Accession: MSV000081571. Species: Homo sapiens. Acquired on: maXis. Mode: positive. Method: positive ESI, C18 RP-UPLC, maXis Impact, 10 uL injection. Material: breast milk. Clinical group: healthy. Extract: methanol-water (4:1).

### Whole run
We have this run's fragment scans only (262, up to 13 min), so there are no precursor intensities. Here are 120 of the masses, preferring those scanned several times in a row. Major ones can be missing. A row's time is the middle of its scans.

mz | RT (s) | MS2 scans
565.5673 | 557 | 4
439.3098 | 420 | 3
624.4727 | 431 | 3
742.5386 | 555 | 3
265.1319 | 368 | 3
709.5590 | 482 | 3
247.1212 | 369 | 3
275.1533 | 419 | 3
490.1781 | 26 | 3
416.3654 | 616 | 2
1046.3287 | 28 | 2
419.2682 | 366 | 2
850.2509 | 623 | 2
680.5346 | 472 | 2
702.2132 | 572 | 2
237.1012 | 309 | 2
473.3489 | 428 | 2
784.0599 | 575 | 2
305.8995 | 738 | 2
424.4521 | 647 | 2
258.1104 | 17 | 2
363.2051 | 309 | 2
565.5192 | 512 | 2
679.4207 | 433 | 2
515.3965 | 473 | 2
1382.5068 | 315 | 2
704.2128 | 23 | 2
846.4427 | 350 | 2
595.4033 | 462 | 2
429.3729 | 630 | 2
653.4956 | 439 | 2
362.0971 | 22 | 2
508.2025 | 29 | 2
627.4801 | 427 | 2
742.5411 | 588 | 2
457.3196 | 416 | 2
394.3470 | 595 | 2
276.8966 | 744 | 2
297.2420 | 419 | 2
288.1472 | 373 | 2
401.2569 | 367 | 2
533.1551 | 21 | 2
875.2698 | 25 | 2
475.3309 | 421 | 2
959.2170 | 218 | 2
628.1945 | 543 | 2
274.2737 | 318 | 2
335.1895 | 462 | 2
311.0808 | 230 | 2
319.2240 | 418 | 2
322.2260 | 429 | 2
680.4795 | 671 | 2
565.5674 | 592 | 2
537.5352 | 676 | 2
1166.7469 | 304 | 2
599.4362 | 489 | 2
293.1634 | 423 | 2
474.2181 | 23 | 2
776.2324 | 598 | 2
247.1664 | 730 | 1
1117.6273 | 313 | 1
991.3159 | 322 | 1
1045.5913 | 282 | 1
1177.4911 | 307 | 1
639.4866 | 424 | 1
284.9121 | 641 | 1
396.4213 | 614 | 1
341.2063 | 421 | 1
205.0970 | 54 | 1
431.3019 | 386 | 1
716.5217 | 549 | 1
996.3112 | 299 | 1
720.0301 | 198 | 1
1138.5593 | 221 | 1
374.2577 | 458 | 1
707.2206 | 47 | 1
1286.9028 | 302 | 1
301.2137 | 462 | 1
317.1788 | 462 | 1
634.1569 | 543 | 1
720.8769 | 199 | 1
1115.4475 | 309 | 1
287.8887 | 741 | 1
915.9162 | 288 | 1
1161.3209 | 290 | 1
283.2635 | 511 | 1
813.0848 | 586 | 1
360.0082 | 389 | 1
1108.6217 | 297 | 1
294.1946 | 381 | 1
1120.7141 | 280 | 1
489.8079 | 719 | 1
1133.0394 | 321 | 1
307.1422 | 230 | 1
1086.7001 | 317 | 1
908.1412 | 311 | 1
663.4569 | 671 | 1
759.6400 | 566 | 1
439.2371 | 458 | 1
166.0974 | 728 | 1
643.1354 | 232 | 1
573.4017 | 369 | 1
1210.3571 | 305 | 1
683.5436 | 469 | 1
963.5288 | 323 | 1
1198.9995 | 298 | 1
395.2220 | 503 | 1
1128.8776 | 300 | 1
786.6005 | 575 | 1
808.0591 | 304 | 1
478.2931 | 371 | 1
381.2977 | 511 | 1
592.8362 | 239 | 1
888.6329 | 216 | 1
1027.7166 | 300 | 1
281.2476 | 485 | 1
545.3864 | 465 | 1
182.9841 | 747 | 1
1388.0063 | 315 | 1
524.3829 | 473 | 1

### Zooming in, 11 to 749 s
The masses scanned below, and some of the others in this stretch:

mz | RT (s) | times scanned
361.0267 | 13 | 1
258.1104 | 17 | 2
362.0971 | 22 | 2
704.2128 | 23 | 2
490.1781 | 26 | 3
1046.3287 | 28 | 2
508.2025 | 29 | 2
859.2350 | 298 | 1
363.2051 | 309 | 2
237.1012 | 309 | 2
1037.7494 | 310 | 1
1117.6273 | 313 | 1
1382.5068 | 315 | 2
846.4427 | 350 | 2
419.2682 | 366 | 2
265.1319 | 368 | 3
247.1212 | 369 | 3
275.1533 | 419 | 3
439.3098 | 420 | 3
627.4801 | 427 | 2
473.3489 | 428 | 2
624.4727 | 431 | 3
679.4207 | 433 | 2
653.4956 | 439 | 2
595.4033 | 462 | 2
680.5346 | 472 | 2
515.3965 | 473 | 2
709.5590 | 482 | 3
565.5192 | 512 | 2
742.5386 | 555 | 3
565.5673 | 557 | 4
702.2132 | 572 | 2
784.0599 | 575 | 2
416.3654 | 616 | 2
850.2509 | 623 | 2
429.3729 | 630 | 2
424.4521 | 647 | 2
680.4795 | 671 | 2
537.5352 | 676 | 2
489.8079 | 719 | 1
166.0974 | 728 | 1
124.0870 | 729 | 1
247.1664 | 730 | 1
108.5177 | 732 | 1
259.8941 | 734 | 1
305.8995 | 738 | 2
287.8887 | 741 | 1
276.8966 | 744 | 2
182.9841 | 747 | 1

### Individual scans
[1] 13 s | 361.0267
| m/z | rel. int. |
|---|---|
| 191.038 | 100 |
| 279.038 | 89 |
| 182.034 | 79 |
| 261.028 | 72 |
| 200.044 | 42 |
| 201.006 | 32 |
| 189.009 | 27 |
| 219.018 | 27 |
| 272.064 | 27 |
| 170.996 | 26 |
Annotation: Likely calcium adduct ion: CaC15H14N2O4Cl+. Confidence 0.60.

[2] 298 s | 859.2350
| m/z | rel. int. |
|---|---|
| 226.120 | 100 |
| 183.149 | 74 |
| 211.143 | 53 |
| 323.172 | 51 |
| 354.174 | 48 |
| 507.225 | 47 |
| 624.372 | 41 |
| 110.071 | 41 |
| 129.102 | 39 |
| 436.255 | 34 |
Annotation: Fragments with one fitting formula: 110.071 C5H8N3+.

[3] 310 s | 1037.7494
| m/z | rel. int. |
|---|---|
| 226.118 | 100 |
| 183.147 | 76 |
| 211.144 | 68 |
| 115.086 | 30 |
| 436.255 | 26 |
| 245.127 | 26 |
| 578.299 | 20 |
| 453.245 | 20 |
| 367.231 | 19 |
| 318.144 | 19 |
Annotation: Fragments with one fitting formula: 115.086 C5H11N2O+.

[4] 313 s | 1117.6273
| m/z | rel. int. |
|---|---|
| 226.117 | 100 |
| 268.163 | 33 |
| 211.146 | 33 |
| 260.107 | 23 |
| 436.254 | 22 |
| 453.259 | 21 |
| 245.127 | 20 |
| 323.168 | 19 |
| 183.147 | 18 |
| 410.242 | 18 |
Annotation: Not annotated.

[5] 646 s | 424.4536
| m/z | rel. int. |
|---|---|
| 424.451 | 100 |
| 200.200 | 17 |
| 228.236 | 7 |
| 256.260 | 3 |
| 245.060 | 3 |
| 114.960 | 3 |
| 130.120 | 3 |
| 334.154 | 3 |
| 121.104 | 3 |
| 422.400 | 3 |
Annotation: The ion is C28H58NO+. This scan alone may not settle the call.

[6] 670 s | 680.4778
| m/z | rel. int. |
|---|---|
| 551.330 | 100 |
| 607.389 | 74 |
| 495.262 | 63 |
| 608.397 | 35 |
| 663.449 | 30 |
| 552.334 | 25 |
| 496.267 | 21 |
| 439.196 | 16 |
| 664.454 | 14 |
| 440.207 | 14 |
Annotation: [M+NH4]+ of C42H63O4P, probably Tris(2,4-di-tert-butylphenyl)phosphate, CC(C)(C)c1ccc(OP(=O)(Oc2ccc(C(C)(C)C)cc2C(C)(C)C)Oc2ccc(C(C)(C)C)cc2C(C)(C)C)c(C(C)(C)C)c1. Confidence 0.79. Likely class: Organic phosphoric acids and derivatives.
Peaks: 551.330 C34H48O4P+ | 607.389 C38H56O4P+ | 608.397 C38H57O4P+•
Possible structures for C42H63O4P [M+NH4]+ (probability): Tris(2,4-di-tert-butylphenyl)phosphate, CC(C)(C)c1ccc(OP(=O)(Oc2ccc(C(C)(C)C)cc2C(C)(C)C)Oc2ccc(C(C)(C)C)cc2C(C)(C)C)c(C(C)(C)C)c1: 0.79 | not listed: 0.21

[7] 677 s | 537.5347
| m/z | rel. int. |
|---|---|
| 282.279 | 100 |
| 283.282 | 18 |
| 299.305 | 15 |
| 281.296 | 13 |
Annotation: Tentatively N-[2-(hexadecanoylamino)ethyl]hexadecanamide, CCCCCCCCCCCCCCCC(=O)NCCNC(=O)CCCCCCCCCCCCCCC or a related isomer (C34H68N2O2, [M+H]+). Confidence 0.68. Likely class: Fatty Acyls.
Peaks: 281.296 C18H37N2+ | 282.279 C18H36NO+ | 299.305 C18H39N2O+

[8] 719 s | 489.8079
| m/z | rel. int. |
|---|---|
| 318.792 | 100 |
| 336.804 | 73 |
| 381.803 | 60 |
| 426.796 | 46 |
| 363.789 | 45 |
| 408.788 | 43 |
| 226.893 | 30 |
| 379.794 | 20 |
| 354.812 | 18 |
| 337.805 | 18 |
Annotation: Likely inorganic or metal-containing ion. Confidence 0.80.

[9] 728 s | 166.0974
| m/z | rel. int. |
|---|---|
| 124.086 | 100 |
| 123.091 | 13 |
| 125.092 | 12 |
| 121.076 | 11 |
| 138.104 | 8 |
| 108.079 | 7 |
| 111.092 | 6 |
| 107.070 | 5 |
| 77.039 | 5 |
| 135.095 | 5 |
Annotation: Likely formula C8H11N3O ([M+H]+, ion C8H12N3O+). Confidence 0.76.
Peaks: 77.039 C6H5+ | 111.092 C6H11N2+ | 121.076 C7H9N2+ | 123.091 C7H11N2+ | 124.086 C6H10N3+
Possible structures for C8H11N3O [M+H]+ (probability): CC(=O)Nc1nc(N)ccc1C (in silico): 0.06 | CC(=O)Nc1ccc(C)c(N)n1 (in silico): 0.04 | CC(=O)Nc1cc(C)cc(N)n1 (in silico): 0.04 | not listed: 0.86

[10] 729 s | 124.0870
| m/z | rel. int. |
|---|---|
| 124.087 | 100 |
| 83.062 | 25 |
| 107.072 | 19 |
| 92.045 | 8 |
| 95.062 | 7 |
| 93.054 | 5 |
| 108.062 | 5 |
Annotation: The ion is C6H10N3+.

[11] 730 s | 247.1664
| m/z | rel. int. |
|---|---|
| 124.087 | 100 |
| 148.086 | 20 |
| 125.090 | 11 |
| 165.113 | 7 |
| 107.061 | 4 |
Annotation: The ion is C12H19N6+. This scan alone may not settle the call. Confidence 0.96.
Peaks: 107.061 C6H7N2+ | 124.087 C6H10N3+ | 148.086 C8H10N3+

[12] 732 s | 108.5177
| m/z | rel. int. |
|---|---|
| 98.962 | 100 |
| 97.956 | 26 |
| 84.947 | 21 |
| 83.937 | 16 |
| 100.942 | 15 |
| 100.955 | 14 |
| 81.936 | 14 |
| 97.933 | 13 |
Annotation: Likely inorganic or metal-containing ion. Confidence 0.80.

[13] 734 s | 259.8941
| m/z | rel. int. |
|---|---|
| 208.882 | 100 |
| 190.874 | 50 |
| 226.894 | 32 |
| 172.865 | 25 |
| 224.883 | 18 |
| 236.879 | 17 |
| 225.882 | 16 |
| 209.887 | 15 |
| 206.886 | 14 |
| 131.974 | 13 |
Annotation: Likely inorganic or metal-containing ion. Confidence 0.65.

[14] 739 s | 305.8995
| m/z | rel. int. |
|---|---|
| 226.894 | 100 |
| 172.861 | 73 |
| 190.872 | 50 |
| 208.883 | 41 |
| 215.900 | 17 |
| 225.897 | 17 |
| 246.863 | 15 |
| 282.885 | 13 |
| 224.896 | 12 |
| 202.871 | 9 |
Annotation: Likely inorganic or metal-containing ion. Confidence 0.80.

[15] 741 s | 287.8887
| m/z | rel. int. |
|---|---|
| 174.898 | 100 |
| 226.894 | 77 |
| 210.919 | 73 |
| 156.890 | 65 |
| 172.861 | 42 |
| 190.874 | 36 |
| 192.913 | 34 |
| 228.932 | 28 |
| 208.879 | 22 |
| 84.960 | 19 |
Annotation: Likely inorganic or metal-containing ion. This scan alone may not settle the call. Confidence 0.78.

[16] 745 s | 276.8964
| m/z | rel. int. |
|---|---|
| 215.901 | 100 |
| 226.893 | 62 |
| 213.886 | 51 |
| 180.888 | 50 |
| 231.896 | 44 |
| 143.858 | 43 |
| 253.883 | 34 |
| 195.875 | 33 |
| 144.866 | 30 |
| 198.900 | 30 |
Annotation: Likely inorganic or metal-containing ion. Confidence 0.80.

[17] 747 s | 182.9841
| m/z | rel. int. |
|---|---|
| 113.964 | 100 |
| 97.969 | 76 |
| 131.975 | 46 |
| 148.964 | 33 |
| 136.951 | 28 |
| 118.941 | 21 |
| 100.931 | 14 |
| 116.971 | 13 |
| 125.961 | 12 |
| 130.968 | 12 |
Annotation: Likely inorganic or metal-containing ion. Confidence 0.80.

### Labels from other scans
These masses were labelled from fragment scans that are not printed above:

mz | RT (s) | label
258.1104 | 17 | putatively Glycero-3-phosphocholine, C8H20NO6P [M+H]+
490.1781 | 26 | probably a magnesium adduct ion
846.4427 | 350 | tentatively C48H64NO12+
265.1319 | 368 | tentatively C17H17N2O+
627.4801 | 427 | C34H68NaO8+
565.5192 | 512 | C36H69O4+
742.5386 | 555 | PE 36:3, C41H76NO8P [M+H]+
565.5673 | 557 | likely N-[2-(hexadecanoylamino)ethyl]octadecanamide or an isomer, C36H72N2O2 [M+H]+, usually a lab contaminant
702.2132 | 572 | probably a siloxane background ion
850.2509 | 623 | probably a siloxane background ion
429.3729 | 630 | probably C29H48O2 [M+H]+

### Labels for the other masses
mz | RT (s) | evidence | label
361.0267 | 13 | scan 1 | probably a calcium adduct ion
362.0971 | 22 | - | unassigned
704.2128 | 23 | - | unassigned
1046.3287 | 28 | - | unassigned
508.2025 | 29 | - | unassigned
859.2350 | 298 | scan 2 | unassigned
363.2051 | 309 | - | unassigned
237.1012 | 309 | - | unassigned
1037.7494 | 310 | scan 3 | unassigned
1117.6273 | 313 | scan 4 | unassigned
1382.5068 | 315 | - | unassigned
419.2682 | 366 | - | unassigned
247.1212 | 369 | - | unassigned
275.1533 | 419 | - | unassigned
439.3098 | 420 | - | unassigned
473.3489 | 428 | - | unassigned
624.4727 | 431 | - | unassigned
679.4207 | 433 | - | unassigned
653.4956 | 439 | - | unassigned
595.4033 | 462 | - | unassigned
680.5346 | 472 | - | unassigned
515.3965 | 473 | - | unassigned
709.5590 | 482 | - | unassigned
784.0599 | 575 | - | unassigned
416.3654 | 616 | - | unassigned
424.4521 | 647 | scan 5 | probably C28H58NO+
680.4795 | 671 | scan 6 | likely Tris(2,4-di-tert-butylphenyl)phosphate, C42H63O4P [M+NH4]+, usually a lab contaminant
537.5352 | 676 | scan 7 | tentatively N-[2-(hexadecanoylamino)ethyl]hexadecanamide or an isomer, C34H68N2O2 [M+H]+, usually a lab contaminant
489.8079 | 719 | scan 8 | probably an inorganic or metal-containing ion
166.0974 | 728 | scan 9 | probably C8H11N3O [M+H]+
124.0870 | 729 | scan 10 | probably C6H10N3+
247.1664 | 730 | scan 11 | probably C12H19N6+
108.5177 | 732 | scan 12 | probably an inorganic or metal-containing ion
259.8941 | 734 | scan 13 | probably an inorganic or metal-containing ion
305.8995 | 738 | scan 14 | probably an inorganic or metal-containing ion
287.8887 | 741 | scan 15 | probably an inorganic or metal-containing ion
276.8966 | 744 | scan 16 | probably an inorganic or metal-containing ion
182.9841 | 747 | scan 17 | probably an inorganic or metal-containing ion